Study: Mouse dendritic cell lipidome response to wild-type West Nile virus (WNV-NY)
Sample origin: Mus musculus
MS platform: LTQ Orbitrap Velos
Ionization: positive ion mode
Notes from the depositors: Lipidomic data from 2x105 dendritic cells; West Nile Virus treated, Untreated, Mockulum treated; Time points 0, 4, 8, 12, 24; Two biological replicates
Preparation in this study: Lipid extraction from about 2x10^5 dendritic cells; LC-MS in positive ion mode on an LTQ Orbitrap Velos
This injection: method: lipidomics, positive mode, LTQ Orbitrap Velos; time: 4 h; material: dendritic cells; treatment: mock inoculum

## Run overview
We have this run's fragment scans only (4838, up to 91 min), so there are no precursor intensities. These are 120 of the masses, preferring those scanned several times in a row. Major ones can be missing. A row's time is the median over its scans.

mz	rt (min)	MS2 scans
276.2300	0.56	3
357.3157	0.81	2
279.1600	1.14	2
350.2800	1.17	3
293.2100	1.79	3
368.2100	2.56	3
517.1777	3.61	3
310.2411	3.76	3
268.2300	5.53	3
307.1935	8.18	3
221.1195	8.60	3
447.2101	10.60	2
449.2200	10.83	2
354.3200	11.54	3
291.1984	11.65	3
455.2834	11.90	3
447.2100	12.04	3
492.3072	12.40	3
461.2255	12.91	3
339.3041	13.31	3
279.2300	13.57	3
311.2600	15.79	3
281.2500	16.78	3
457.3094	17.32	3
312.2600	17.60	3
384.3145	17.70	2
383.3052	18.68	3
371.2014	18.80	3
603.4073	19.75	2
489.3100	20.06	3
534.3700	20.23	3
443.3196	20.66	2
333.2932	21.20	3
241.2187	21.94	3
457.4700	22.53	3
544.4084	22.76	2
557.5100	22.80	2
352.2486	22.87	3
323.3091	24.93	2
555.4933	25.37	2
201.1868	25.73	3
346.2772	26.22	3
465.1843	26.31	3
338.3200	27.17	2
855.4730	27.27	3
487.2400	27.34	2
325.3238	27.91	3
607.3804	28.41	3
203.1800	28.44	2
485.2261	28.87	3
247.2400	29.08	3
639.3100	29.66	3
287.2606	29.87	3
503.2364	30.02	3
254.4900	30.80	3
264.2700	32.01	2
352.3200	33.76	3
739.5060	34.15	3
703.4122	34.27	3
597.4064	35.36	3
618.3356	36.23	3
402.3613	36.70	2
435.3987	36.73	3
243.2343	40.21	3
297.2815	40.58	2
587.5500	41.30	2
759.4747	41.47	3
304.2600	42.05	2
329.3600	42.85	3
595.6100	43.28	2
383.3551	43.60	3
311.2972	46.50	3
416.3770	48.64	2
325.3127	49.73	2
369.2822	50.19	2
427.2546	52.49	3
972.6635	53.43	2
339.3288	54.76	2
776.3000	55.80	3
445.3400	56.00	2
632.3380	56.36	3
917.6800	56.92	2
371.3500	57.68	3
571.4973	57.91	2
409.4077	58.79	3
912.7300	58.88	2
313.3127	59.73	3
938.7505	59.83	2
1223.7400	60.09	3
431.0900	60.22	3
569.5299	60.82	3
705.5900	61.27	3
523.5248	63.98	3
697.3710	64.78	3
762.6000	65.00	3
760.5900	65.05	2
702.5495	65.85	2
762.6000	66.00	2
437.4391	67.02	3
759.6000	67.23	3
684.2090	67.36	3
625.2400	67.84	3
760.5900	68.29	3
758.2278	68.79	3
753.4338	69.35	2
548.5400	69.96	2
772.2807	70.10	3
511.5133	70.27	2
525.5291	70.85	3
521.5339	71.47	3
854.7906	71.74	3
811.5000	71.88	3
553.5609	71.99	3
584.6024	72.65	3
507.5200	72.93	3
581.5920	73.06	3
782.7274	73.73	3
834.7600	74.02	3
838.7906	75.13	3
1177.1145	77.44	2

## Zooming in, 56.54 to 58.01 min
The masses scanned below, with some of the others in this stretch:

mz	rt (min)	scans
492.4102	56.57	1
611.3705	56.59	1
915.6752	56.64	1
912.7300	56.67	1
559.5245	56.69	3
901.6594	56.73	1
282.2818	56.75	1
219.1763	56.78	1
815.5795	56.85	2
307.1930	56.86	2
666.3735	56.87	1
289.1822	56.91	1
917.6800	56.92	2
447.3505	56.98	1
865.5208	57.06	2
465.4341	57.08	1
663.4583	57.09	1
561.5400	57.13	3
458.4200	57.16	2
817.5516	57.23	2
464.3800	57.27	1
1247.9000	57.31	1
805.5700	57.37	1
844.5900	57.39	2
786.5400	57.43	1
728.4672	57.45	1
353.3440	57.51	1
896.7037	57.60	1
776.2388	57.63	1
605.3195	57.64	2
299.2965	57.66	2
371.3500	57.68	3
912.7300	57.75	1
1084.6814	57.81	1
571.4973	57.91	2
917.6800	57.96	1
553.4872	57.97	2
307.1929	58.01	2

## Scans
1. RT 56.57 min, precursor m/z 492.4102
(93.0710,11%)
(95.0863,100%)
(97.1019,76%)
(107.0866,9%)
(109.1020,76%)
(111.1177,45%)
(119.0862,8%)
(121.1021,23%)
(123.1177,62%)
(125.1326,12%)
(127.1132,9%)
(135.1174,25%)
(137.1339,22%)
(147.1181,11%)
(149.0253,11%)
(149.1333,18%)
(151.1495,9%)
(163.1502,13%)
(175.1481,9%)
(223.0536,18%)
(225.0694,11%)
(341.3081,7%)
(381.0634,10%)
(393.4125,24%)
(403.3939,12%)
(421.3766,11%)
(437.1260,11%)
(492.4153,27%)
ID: Tentative composition C30H54NO4+. This spectrum alone may not be enough to confirm it. Confidence 0.60.
Assigned peaks: 393.4125 = C27H53O+ loss of C3HNO3 | 341.3081 = C21H41O3+ loss of C9H13NO | 163.1502 = C12H19+ | 151.1495 = C11H19+ | 149.1333 = C11H17+ | 149.0253 = C8H5O3+ | 147.1181 = C11H15+ | 137.1339 = C10H17+ | 135.1174 = C10H15+ | 127.1132 = C8H15O+ | 125.1326 = C9H17+ | 123.1177 = C9H15+ | 121.1021 = C9H13+ | 119.0862 = C9H11+ | 111.1177 = C8H15+ | 109.1020 = C8H13+ | 107.0866 = C8H11+ | 97.1019 = C7H13+ | 95.0863 = C7H11+ | 93.0710 = C7H9+

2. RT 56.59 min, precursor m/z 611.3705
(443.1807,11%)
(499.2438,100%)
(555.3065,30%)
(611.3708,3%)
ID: Tentative composition C40H52O3P+. Confidence 0.66. Likely class: Benzene and substituted derivatives.
Assigned peaks: 611.3708 = C40H52O3P+ (precursor) | 555.3065 = C36H44O3P+ loss of C4H8 | 499.2438 = C32H36O3P+ loss of C8H16 | 443.1807 = C28H28O3P+ loss of C12H24
Possible structures for C40H51O3P [M+H]+ (probability): CC(C)(C)c1ccc(OP(Oc2ccc(-c3ccccc3)cc2)Oc2ccc(C(C)(C)C)cc2C(C)(C)C)c(C(C)(C)C)c1 (in silico) 10% | other 90%

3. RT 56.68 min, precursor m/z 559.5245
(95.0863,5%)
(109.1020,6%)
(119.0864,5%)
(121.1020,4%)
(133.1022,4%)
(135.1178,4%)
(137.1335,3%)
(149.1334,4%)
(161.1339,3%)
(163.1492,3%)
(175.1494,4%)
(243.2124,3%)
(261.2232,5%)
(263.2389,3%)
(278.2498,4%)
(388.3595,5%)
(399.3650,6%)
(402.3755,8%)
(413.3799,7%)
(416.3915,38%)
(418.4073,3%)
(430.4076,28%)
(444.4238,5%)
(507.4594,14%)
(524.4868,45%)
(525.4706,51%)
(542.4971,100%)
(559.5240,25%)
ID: Tentative composition C36H67N2O2+. Confidence 0.81.
Assigned peaks: 559.5240 = C36H67N2O2+ (precursor) | 542.4971 = C36H64NO2+ loss of NH3 | 524.4868 = C36H62NO+ loss of H2O + NH3 | 444.4238 = C30H54NO+ loss of C6H13NO | 430.4076 = C29H52NO+ loss of C7H15NO | 416.3915 = C28H50NO+ loss of C8H17NO | 413.3799 = C29H49O+ loss of C7H18N2O | 402.3755 = C27H48NO+ loss of C9H19NO | 399.3650 = C28H47O+ loss of C8H20N2O | 388.3595 = C26H46NO+ loss of C10H21NO | 261.2232 = C18H29O+ | 175.1494 = C13H19+ | 135.1178 = C10H15+ | 133.1022 = C10H13+ | 121.1020 = C9H13+ | 119.0864 = C9H11+ | 109.1020 = C8H13+ | 95.0863 = C7H11+

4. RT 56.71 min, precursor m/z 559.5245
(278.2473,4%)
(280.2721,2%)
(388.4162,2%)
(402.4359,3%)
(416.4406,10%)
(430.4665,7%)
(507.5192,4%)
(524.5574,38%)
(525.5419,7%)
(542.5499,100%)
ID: Tentative composition C36H67N2O2+. A better scan would help confirm this. Much of the strong signal is not assigned to this ion.

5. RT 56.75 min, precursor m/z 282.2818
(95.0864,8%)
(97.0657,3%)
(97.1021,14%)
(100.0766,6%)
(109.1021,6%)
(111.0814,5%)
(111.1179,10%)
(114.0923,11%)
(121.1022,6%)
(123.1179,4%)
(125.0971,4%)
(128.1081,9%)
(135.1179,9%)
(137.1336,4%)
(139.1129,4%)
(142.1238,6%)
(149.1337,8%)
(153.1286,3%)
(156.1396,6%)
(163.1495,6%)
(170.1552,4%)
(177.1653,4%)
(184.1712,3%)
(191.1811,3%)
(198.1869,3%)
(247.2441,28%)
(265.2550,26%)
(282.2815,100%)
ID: A weak lead: FA 18:1 amide, C18H35NO, [M+H]+. Confidence 0.53.
Assigned peaks: 282.2815 = C18H36NO+ (precursor) | 265.2550 = C18H33O+ loss of NH3 | 247.2441 = C18H31+ loss of H2O + NH3 | 198.1869 = C12H24NO+ loss of C6H12 | 184.1712 = C11H22NO+ loss of C7H14 | 170.1552 = C10H20NO+ loss of C8H16 | 156.1396 = C9H18NO+ loss of C9H18 | 153.1286 = C10H17O+ loss of C8H19N | 149.1337 = C11H17+ | 142.1238 = C8H16NO+ loss of C10H20 | 139.1129 = C9H15O+ loss of C9H21N | 137.1336 = C10H17+ loss of C8H19NO | 135.1179 = C10H15+ | 128.1081 = C7H14NO+ loss of C11H22 | 125.0971 = C8H13O+ loss of C10H23N | 123.1179 = C9H15+ loss of C9H21NO | 121.1022 = C9H13+ | 114.0923 = C6H12NO+ loss of C12H24 | 111.1179 = C8H15+ loss of C10H21NO | 111.0814 = C7H11O+ loss of C11H25N | 109.1021 = C8H13+ loss of C10H23NO | 100.0766 = C5H10NO+ loss of C13H26 | 97.1021 = C7H13+ loss of C11H23NO | 97.0657 = C6H9O+ loss of C12H27N | 95.0864 = C7H11+ loss of C11H25NO

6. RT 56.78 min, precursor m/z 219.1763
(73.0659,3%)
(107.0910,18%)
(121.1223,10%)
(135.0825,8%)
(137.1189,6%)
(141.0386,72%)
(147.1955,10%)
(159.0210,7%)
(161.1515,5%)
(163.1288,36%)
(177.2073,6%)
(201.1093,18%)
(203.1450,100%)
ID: Tentative composition C15H23O+. Much of the strong signal is not assigned to this ion.

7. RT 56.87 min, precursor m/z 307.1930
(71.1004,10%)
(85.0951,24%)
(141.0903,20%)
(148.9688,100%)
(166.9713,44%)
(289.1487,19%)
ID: The ion is C18H27O4+. A better scan would help confirm this. Much of the strong signal is not assigned to this ion.

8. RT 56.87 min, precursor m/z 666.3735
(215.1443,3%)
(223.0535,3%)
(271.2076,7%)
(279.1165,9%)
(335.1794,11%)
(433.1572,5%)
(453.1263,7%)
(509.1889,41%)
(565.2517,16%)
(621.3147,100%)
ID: Tentative formulas, best first: C29H57NNaO14+, score 0.17. Precursor loses C2H7N to 621.3147.

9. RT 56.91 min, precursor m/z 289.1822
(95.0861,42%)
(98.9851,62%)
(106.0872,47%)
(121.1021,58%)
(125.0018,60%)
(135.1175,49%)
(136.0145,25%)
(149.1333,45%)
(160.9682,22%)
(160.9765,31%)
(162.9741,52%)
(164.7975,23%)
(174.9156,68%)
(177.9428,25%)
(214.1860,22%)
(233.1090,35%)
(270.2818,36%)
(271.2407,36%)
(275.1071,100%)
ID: Tentative composition C18H25O3+. A better scan would help confirm this.

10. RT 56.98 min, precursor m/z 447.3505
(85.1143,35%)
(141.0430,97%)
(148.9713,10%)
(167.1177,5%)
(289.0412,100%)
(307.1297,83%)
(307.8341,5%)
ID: Tentative composition C28H47O4+. A better scan would help confirm this. Much of the strong signal is not assigned to this ion.

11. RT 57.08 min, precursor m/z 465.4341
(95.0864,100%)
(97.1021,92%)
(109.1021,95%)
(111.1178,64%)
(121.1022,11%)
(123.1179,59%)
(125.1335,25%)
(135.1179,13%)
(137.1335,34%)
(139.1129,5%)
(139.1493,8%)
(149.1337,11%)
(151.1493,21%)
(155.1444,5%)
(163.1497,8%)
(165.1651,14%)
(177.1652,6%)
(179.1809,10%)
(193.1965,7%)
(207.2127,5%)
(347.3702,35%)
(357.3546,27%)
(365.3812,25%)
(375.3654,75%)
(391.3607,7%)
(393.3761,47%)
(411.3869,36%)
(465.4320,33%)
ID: Tentative composition C30H57O3+. Confidence 0.58.
Assigned peaks: 465.4320 = C30H57O3+ (precursor) | 411.3869 = C26H51O3+ loss of C4H6 | 393.3761 = C26H49O2+ loss of C4H8O | 391.3607 = C26H47O2+ loss of C4H10O | 375.3654 = C26H47O+ loss of C4H10O2 | 365.3812 = C25H49O+ loss of C5H8O2 | 347.3702 = C25H47+ loss of C5H10O3 | 207.2127 = C15H27+ | 193.1965 = C14H25+ | 179.1809 = C13H23+ | 177.1652 = C13H21+ | 165.1651 = C12H21+ | 163.1497 = C12H19+ | 155.1444 = C10H19O+ | 151.1493 = C11H19+ | 149.1337 = C11H17+ | 139.1493 = C10H19+ | 139.1129 = C9H15O+ | 137.1335 = C10H17+ | 135.1179 = C10H15+ | 125.1335 = C9H17+ | 123.1179 = C9H15+ | 121.1022 = C9H13+ | 111.1178 = C8H15+ | 109.1021 = C8H13+ | 97.1021 = C7H13+ | 95.0864 = C7H11+

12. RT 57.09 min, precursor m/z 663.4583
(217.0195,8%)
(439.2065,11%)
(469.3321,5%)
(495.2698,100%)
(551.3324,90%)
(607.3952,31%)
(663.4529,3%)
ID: [M+H]+ of C42H63O4P, probably Tris(2,4-di-tert-butylphenyl)phosphate, CC(C)(C)c1ccc(OP(=O)(Oc2ccc(C(C)(C)C)cc2C(C)(C)C)Oc2ccc(C(C)(C)C)cc2C(C)(C)C)c(C(C)(C)C)c1. Confidence 0.80.
Assigned peaks: 663.4529 = C42H64O4P+ (precursor) | 607.3952 = C38H56O4P+ loss of C4H8 | 551.3324 = C34H48O4P+ loss of C8H16 | 495.2698 = C30H40O4P+ loss of C12H24 | 439.2065 = C26H32O4P+
Possible structures for C42H63O4P [M+H]+ (probability): Tris(2,4-di-tert-butylphenyl)phosphate, CC(C)(C)c1ccc(OP(=O)(Oc2ccc(C(C)(C)C)cc2C(C)(C)C)Oc2ccc(C(C)(C)C)cc2C(C)(C)C)c(C(C)(C)C)c1 80% | tris(3,5-ditert-butylphenyl) phosphate, CC(C)(C)c1cc(OP(=O)(Oc2cc(C(C)(C)C)cc(C(C)(C)C)c2)Oc2cc(C(C)(C)C)cc(C(C)(C)C)c2)cc(C(C)(C)C)c1 4% | other 16%

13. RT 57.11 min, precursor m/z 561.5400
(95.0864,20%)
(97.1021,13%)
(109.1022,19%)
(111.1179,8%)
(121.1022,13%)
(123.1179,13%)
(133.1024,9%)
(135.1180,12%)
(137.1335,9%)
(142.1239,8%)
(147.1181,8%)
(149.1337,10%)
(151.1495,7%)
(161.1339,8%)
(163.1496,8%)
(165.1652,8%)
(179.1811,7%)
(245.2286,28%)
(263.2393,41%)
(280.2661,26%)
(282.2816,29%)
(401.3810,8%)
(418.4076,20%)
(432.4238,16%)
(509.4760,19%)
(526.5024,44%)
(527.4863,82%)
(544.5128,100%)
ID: Tentative composition C36H69N2O2+. Confidence 0.81.
Assigned peaks: 544.5128 = C36H66NO2+ loss of NH3 | 526.5024 = C36H64NO+ loss of H2O + NH3 | 432.4238 = C29H54NO+ loss of C7H15NO | 418.4076 = C28H52NO+ loss of C8H17NO | 401.3810 = C28H49O+ loss of C8H20N2O | 282.2816 = C18H36NO+ | 280.2661 = C18H34NO+ | 263.2393 = C18H31O+ | 245.2286 = C18H29+ | 179.1811 = C13H23+ | 165.1652 = C12H21+ | 163.1496 = C12H19+ | 161.1339 = C12H17+ | 151.1495 = C11H19+ | 149.1337 = C11H17+ | 147.1181 = C11H15+ | 142.1239 = C8H16NO+ | 137.1335 = C10H17+ | 135.1180 = C10H15+ | 133.1024 = C10H13+ | 123.1179 = C9H15+ | 121.1022 = C9H13+ | 111.1179 = C8H15+ | 109.1022 = C8H13+ | 97.1021 = C7H13+ | 95.0864 = C7H11+

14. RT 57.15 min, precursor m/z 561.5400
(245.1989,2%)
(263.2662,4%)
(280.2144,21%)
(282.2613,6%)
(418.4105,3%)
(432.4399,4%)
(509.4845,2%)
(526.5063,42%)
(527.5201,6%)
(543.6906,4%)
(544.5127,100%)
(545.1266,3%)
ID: C36H69N2O2+; most likely C36H68N2O2 as [M+H]+. No structure assigned. A better scan would help confirm this. Confidence 0.75.
Assigned peaks: 544.5127 = C36H66NO2+ loss of NH3

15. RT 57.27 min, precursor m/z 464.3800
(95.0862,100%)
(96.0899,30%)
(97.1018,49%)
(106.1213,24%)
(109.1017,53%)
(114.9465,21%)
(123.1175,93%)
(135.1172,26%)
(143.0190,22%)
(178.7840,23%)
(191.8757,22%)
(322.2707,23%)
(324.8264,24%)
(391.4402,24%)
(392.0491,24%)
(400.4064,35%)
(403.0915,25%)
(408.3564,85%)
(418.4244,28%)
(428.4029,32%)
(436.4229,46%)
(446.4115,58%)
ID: Precursor loses HCl to 428.4029. Fragments with one fitting formula: 123.1175 C9H15+, 109.1017 C8H13+, 97.1018 C7H13+, 95.0862 C7H11+.

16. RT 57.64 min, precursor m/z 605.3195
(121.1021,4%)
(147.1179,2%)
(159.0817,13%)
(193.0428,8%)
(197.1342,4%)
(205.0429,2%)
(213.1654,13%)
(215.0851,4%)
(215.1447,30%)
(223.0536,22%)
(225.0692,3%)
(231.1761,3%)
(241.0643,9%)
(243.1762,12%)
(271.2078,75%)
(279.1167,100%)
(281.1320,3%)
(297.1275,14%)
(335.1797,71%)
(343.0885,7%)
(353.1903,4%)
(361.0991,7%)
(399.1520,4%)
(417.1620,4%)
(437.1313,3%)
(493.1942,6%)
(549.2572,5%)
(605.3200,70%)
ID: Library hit: Bis (2,4-di-tert-butylphenyl) pentaerythritol diphosphite; C33H50O6P2; [M+H]+; CC(C)(C)c1ccc(OP2OCC3(CO2)COP(Oc2ccc(C(C)(C)C)cc2C(C)(C)C)OC3)c(C(C)(C)C)c1.
Assigned peaks: 605.3200 = C33H51O6P2+ (precursor) | 335.1797 = C19H28O3P+ | 279.1167 = C15H20O3P+ | 271.2078 = C19H27O+ | 243.1762 = C17H23O+ | 223.0536 = C11H12O3P+ | 215.1447 = C15H19O+ | 213.1654 = C16H21+ | 159.0817 = C11H11O+

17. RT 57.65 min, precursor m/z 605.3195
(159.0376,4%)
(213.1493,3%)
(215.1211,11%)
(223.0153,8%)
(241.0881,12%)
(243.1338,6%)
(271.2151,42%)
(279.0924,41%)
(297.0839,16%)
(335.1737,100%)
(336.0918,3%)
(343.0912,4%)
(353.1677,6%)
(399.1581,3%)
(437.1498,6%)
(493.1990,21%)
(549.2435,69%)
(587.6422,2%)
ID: The ion is C33H51O6P2+. A better scan would help confirm this.

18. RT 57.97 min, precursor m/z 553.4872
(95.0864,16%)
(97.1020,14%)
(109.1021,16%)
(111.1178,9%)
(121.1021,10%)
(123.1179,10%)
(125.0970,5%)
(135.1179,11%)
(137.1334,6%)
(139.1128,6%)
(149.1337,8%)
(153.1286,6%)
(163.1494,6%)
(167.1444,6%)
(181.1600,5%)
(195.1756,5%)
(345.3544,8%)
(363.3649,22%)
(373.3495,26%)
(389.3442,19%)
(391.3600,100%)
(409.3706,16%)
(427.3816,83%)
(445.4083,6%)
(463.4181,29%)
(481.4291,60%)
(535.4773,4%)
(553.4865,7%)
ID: Tentative composition C34H65O5+. Confidence 0.60.
Assigned peaks: 553.4865 = C34H65O5+ (precursor) | 535.4773 = C34H63O4+ loss of H2O | 481.4291 = C30H57O4+ loss of C4H8O | 463.4181 = C30H55O3+ loss of C4H10O2 | 427.3816 = C26H51O4+ loss of C8H14O | 409.3706 = C26H49O3+ loss of C8H16O2 | 391.3600 = C26H47O2+ loss of C8H18O3 | 363.3649 = C25H47O+ loss of C9H18O4 | 345.3544 = C25H45+ | 195.1756 = C13H23O+ | 181.1600 = C12H21O+ | 167.1444 = C11H19O+ | 163.1494 = C12H19+ | 153.1286 = C10H17O+ | 149.1337 = C11H17+ | 139.1128 = C9H15O+ | 137.1334 = C10H17+ | 135.1179 = C10H15+ | 125.0970 = C8H13O+ | 123.1179 = C9H15+ | 121.1021 = C9H13+ | 111.1178 = C8H15+ | 109.1021 = C8H13+ | 97.1020 = C7H13+ | 95.0864 = C7H11+

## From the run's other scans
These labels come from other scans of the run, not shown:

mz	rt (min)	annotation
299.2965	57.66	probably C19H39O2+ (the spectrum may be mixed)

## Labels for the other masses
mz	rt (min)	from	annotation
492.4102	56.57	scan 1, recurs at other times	tentatively C30H54NO4+ (perhaps background, or a peak's tail)
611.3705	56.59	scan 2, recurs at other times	tentatively C40H52O3P+ (perhaps background, or a peak's tail)
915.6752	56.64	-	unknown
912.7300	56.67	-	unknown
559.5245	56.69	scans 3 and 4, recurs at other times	tentatively C36H67N2O2+ (perhaps background, or a peak's tail)
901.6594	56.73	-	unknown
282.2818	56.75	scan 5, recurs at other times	tentatively FA 18:1 amide, C18H35NO [M+H]+, usually a lab contaminant (perhaps background, or a peak's tail)
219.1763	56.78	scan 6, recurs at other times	tentatively C15H23O+ (the spectrum may be mixed) (perhaps background, or a peak's tail)
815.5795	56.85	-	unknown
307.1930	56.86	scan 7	probably C18H27O4+ (the spectrum may be mixed)
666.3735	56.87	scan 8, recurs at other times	unknown (perhaps background, or a peak's tail)
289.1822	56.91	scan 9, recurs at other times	tentatively C18H25O3+ (perhaps background, or a peak's tail)
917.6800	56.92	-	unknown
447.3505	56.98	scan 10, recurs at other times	tentatively C28H47O4+ (the spectrum may be mixed) (perhaps background, or a peak's tail)
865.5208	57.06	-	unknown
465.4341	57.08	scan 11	tentatively C30H57O3+
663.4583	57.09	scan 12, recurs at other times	likely Tris(2,4-di-tert-butylphenyl)phosphate, C42H63O4P [M+H]+, usually a lab contaminant (perhaps background, or a peak's tail)
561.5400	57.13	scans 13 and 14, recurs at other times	probably C36H68N2O2 [M+H]+ (perhaps background, or a peak's tail)
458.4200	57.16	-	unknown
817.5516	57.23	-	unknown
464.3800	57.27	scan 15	unknown
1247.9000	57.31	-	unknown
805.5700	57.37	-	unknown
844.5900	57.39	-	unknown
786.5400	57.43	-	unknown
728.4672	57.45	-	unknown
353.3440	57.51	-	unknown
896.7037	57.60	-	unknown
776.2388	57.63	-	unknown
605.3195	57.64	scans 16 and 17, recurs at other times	putatively Bis (2,4-di-tert-butylphenyl) pentaerythritol diphosphite, C33H50O6P2 [M+H]+, usually a lab contaminant (perhaps background, or a peak's tail)
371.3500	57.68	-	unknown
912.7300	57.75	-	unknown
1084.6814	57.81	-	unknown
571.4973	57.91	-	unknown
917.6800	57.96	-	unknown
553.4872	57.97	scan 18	tentatively C34H65O5+
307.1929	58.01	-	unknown